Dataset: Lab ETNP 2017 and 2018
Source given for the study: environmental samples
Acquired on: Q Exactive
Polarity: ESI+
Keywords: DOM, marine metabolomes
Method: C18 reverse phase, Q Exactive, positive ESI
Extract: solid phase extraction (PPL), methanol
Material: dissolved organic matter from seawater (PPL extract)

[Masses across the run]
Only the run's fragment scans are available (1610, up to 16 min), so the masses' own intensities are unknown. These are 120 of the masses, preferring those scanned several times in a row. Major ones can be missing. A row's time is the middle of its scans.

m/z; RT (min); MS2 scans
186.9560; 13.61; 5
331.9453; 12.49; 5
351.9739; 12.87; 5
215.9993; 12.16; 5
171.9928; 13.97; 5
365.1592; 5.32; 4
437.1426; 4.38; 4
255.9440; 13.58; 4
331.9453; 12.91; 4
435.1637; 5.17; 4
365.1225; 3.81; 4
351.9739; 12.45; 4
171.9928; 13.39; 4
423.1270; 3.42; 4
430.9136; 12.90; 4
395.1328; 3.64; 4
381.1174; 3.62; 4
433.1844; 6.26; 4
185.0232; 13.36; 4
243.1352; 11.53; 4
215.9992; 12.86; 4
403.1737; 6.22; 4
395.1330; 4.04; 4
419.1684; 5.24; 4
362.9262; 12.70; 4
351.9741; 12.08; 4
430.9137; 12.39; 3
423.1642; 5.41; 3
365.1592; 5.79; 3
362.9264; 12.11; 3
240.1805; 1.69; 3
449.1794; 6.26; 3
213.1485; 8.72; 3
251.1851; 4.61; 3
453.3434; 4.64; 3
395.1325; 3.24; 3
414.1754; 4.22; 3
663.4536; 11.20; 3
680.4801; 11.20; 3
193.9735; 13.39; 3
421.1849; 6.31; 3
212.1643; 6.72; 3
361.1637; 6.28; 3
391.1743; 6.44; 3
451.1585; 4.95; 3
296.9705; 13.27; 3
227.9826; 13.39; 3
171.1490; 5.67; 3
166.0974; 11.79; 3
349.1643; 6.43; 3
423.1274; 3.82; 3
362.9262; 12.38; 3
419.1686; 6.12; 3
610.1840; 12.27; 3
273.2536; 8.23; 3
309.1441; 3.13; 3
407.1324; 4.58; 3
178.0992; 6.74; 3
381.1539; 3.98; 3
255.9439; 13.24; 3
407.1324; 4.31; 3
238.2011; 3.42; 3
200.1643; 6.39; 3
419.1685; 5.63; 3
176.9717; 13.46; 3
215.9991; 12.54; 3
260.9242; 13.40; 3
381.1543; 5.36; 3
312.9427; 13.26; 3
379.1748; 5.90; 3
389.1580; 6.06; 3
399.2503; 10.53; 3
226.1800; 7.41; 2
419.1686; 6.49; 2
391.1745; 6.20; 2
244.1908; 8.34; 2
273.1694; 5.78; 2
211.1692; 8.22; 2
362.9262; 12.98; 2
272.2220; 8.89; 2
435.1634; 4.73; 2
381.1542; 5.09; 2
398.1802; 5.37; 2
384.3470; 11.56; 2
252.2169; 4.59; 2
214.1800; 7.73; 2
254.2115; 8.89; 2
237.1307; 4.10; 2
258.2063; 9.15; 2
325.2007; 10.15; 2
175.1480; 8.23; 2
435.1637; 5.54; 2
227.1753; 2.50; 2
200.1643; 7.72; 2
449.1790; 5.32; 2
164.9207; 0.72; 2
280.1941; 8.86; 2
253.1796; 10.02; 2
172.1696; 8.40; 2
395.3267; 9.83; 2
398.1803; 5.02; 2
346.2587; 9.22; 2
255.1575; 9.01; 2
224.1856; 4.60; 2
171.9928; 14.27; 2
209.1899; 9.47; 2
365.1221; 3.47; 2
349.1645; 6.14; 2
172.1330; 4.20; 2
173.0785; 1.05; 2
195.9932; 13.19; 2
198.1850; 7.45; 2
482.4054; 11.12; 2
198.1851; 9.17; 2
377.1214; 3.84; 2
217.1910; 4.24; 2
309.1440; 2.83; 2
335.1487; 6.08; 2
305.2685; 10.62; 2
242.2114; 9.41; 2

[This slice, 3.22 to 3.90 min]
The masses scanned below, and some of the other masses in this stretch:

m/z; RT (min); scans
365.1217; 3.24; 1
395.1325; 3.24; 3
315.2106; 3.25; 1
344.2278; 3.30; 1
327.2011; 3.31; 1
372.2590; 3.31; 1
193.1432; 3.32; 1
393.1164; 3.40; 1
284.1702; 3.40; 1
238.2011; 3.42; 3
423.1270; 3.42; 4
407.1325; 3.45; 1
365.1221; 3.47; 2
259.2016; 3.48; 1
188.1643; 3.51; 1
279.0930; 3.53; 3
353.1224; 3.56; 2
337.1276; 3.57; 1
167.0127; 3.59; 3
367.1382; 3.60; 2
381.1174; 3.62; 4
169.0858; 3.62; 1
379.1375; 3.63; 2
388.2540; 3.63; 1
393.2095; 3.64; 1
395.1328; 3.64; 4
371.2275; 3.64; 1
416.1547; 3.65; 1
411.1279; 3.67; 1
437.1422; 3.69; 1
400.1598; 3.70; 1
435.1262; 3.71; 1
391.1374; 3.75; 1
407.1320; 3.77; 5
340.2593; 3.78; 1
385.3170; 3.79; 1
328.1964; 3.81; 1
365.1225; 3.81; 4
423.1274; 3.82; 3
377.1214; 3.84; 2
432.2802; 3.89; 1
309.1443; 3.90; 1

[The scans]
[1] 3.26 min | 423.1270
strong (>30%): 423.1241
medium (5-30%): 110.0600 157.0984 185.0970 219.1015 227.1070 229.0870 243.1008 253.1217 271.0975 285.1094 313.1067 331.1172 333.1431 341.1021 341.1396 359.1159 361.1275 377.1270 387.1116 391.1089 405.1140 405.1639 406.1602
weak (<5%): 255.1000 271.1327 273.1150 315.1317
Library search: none. No formula scored well. Fragments with one fitting formula: 110.0600 C6H8NO+.

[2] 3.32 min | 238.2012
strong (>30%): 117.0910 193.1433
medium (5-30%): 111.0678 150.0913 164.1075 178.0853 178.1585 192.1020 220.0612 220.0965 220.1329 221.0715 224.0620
Ion formula probably C11H28NO4+. Estimated probability 0.61.
Annotated peaks:
- 117.0910: C6H13O2+
- 193.1433: C9H21O4+ loss of C2H7N

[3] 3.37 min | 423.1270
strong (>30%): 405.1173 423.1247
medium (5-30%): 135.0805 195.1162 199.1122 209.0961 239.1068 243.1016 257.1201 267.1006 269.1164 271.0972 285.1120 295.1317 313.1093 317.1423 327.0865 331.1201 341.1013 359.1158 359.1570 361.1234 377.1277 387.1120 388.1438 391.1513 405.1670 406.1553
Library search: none. No formula scored well. Neutral losses: H2O to 405.1173. Fragments with one fitting formula: 135.0805 C9H11O+.

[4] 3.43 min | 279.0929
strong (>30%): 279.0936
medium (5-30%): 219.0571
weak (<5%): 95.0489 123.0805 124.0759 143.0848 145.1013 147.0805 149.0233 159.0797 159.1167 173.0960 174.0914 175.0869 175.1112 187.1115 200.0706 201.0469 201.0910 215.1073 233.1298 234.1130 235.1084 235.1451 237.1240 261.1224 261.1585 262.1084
Ion formula probably C18H16OP+.

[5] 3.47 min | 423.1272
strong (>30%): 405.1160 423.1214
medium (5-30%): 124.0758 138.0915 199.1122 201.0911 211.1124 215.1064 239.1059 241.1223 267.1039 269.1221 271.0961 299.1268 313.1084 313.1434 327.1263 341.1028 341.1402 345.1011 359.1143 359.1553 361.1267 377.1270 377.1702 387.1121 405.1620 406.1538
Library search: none. No formula scored well. Neutral losses: H2O to 405.1160. Fragments with one fitting formula: 138.0915 C8H12NO+, 124.0758 C7H10NO+.

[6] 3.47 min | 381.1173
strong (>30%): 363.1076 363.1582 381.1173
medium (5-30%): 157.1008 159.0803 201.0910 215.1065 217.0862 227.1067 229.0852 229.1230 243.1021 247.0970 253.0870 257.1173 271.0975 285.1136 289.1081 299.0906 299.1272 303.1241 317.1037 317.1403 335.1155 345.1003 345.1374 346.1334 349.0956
Ion formula probably C18H21O9+. Estimated probability 0.58.
Annotated peaks:
- 157.1008: C12H13+
- 159.0803: C11H11O+
- 201.0910: C13H13O2+ loss of C5H8O7
- 215.1065: C14H15O2+ loss of C4H6O7
- 217.0862: C13H13O3+ loss of C5H8O6
- 227.1067: C15H15O2+ loss of C3H6O7
- 229.0852: C14H13O3+ loss of C4H8O6
- 229.1230: C15H17O2+ loss of C3H4O7
- 243.1021: C15H15O3+ loss of C3H6O6
- 247.0970: C14H15O4+ loss of C4H6O5
- 257.1173: C16H17O3+ loss of C2H4O6
- 271.0975: C16H15O4+ loss of C2H6O5
- 289.1081: C16H17O5+ loss of C2H4O4
- 299.0906: C17H15O5+
- 363.1076: C18H19O8+ loss of H2O
- 381.1173: C18H21O9+ precursor

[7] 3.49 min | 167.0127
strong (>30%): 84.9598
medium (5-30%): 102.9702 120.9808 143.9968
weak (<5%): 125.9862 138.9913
Reads as inorganic or metal-containing ion. Estimated probability 0.80.

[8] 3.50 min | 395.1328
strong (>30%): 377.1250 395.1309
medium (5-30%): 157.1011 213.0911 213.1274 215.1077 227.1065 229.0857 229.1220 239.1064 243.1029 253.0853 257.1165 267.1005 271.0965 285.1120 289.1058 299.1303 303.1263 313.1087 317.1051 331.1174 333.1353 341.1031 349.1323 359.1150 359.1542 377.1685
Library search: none. No formula scored well. Neutral losses: CH2O2 + H2O to 331.1174. Fragments with one fitting formula: 157.1011 C12H13+.

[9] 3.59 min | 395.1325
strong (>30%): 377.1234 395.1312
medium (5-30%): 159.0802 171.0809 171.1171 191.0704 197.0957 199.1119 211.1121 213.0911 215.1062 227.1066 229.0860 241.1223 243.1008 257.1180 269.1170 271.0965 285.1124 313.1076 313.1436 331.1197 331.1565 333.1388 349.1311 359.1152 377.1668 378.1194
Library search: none. No formula scored well. Neutral losses: H2O to 377.1234. Fragments with one fitting formula: 171.1171 C13H15+.

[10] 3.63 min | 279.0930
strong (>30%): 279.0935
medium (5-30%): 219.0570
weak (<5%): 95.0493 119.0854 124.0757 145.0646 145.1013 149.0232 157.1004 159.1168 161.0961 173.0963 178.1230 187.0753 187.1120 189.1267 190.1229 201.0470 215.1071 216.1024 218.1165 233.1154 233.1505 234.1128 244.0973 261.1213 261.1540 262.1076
Ion formula probably C18H16OP+.

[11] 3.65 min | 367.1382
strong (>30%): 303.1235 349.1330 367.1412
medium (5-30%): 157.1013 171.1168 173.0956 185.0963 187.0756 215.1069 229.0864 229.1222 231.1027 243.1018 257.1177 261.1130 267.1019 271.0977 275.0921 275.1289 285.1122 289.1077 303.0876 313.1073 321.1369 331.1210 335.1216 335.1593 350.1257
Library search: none. No formula scored well. Neutral losses: 3 H2O to 313.1073, CH2O2 + H2O to 303.1235, C6H12O6 to 187.0756. Fragments with one fitting formula: 171.1168 C13H15+, 157.1013 C12H13+.

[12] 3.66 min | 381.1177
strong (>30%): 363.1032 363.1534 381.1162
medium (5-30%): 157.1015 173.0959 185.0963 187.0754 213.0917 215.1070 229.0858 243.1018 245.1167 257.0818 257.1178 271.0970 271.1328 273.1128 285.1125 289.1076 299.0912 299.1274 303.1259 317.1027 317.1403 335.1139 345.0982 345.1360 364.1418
Ion formula probably C18H21O9+. Estimated probability 0.58.
Annotated peaks:
- 157.1015: C12H13+
- 173.0959: C12H13O+
- 185.0963: C13H13O+ loss of C5H8O8
- 187.0754: C12H11O2+ loss of C6H10O7
- 213.0917: C14H13O2+ loss of C4H8O7
- 215.1070: C14H15O2+ loss of C4H6O7
- 229.0858: C14H13O3+ loss of C4H8O6
- 243.1018: C15H15O3+ loss of C3H6O6
- 245.1167: C15H17O3+ loss of C3H4O6
- 257.0818: C15H13O4+ loss of C3H8O5
- 257.1178: C16H17O3+ loss of C2H4O6
- 271.0970: C16H15O4+ loss of C2H6O5
- 273.1128: C16H17O4+ loss of C2H4O5
- 285.1125: C17H17O4+ loss of CH4O5
- 289.1076: C16H17O5+ loss of C2H4O4
- 299.0912: C17H15O5+
- 317.1027: C17H17O6+ loss of CH2O2 + H2O
- 345.0982: C18H17O7+ loss of 2 H2O
- 381.1162: C18H21O9+ precursor

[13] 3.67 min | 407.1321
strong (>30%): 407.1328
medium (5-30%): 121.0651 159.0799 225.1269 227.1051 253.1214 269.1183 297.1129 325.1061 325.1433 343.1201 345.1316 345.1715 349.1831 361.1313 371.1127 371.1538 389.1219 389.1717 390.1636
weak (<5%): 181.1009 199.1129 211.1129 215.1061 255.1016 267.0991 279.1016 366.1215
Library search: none. No formula scored well. Neutral losses: H2O to 389.1219. Fragments with one fitting formula: 121.0651 C8H9O+.

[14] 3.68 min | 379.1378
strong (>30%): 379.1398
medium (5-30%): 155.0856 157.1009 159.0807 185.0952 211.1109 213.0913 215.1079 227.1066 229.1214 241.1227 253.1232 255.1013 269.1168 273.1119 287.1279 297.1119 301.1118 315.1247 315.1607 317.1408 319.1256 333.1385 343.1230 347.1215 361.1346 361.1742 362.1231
Ion formula C19H23O8+; adduct and structure open. A better scan would help confirm this.

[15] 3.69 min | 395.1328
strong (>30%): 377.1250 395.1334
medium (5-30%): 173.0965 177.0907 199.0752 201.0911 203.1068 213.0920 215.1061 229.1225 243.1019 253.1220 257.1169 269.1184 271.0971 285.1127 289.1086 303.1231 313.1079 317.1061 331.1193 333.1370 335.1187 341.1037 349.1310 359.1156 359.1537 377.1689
Likely formula C19H22O9 ([M+H]+, ion C19H23O9+). Estimated probability 0.92.
Annotated peaks:
- 173.0965: C12H13O+
- 177.0907: C11H13O2+
- 199.0752: C13H11O2+ loss of C6H12O7
- 201.0911: C13H13O2+ loss of C6H10O7
- 203.1068: C13H15O2+ loss of C6H8O7
- 213.0920: C14H13O2+ loss of C5H10O7
- 215.1061: C14H15O2+ loss of C5H8O7
- 229.1225: C15H17O2+ loss of C4H6O7
- 243.1019: C15H15O3+ loss of C4H8O6
- 253.1220: C17H17O2+ loss of C2H6O7
- 257.1169: C16H17O3+ loss of C3H6O6
- 271.0971: C16H15O4+ loss of C3H8O5
- 285.1127: C17H17O4+ loss of C2H6O5
- 303.1231: C17H19O5+ loss of C2H4O4
- 313.1079: C18H17O5+
- 395.1334: C19H23O9+ precursor

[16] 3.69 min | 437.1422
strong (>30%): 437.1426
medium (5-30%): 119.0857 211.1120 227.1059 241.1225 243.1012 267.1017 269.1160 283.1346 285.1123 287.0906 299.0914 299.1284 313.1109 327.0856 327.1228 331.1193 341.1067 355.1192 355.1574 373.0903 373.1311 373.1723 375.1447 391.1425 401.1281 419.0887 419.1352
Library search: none. No formula scored well. Fragments with one fitting formula: 119.0857 C9H11+.

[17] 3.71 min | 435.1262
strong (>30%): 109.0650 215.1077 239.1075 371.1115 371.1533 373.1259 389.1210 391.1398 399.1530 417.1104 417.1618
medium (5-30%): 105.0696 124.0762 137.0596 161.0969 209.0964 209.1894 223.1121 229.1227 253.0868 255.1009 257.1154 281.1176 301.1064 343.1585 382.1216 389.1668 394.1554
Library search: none. No formula scored well. Neutral losses: CH2O2 to 389.1210, CH2O2 + H2O to 371.1115. Fragments with one fitting formula: 124.0762 C7H10NO+, 109.0650 C7H9O+, 105.0696 C8H9+.

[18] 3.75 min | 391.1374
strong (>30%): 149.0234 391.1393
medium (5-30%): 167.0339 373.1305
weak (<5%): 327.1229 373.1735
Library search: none. Ranked ion formulas (unconfirmed): C19H20N4NaO4+, score 0.11.

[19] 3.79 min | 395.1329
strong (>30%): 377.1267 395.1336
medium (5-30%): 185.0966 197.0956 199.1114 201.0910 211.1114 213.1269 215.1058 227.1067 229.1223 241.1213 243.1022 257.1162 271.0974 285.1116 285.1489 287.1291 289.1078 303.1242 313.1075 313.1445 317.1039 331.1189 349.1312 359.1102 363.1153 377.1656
Ion formula probably C19H23O9+. A better scan would help confirm this. Estimated probability 0.76.
Annotated peaks:
- 185.0966: C13H13O+
- 197.0956: C14H13O+ loss of C5H10O8
- 199.1114: C14H15O+ loss of C5H8O8
- 201.0910: C13H13O2+ loss of C6H10O7
- 211.1114: C15H15O+ loss of C4H8O8
- 213.1269: C15H17O+ loss of C4H6O8
- 215.1058: C14H15O2+ loss of C5H8O7
- 227.1067: C15H15O2+ loss of C4H8O7
- 229.1223: C15H17O2+ loss of C4H6O7
- 243.1022: C15H15O3+ loss of C4H8O6
- 271.0974: C16H15O4+ loss of C3H8O5
- 285.1116: C17H17O4+ loss of C2H6O5
- 289.1078: C16H17O5+ loss of C3H6O4
- 313.1075: C18H17O5+
- 331.1189: C18H19O6+ loss of CH2O2 + H2O
- 395.1336: C19H23O9+ precursor

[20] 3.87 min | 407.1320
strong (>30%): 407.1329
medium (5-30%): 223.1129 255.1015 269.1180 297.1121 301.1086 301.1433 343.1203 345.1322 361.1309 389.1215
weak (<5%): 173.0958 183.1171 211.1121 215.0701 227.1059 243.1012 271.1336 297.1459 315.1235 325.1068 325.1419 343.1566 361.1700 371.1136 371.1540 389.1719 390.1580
Reads as calcium adduct ion (CaC18H27N2O4S+). Estimated probability 0.73.

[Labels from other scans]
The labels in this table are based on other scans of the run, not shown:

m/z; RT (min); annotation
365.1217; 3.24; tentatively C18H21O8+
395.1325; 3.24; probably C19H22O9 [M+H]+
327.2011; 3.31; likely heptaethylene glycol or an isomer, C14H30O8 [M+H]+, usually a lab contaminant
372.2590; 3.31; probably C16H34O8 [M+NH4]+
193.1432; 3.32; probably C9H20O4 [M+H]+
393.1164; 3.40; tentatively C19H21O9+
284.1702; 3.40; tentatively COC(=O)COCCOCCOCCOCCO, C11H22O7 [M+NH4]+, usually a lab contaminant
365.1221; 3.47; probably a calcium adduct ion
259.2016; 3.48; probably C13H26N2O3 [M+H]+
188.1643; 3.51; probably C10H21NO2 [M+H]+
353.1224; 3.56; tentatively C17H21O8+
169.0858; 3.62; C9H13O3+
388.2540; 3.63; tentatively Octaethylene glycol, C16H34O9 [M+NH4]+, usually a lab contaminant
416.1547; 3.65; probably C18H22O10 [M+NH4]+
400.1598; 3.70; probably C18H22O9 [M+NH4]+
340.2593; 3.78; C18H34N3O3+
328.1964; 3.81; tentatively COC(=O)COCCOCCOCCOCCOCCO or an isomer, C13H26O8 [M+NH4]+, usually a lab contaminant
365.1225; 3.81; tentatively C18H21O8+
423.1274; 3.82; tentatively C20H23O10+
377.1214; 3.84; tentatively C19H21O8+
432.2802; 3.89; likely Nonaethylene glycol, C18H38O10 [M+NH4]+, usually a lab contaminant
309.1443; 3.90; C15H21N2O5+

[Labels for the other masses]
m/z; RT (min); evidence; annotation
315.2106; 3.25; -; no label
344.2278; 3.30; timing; probably [M+NH4]+ of the molecule that gives 327.2011 (likely heptaethylene glycol or an isomer), usually a lab contaminant
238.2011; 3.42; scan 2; tentatively C11H28NO4+
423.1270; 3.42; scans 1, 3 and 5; no label
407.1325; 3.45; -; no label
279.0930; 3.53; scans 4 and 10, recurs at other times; tentatively C18H16OP+ (perhaps background, or a peak's tail)
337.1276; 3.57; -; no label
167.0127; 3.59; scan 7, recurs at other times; probably an inorganic or metal-containing ion (perhaps background, or a peak's tail)
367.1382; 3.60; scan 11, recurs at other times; no label (perhaps background, or a peak's tail)
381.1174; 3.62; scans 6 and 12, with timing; probably [M+H-H2O]+ of the molecule that gives 416.1547 (C18H22O10)
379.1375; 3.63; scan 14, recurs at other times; probably C19H23O8+ (perhaps background, or a peak's tail)
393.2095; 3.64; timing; probably [M+Na]+ of the molecule that gives 388.2540 (tentatively Octaethylene glycol), usually a lab contaminant
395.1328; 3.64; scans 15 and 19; probably C19H22O9 [M+H]+
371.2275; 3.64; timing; probably [M+H]+ of the molecule that gives 388.2540 (tentatively Octaethylene glycol), usually a lab contaminant
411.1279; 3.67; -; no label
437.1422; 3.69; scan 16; no label
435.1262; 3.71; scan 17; no label
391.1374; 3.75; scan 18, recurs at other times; no label (perhaps background, or a peak's tail)
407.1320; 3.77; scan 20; probably a calcium adduct ion
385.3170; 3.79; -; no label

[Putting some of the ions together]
- At 3.31 min, 2 masses probably come from one molecule, likely heptaethylene glycol or an isomer (C14H30O8), usually a lab contaminant: 327.2011 [M+H]+ and 344.2278 [M+NH4]+.
- At 3.63 min, 3 masses probably come from one molecule, tentatively Octaethylene glycol (C16H34O9), usually a lab contaminant: 388.2540 [M+NH4]+, 371.2275 [M+H]+ and 393.2095 [M+Na]+.
- At 3.65 min, 2 masses probably come from one molecule, C18H22O10: 416.1547 [M+NH4]+ and 381.1174 [M+H-H2O]+.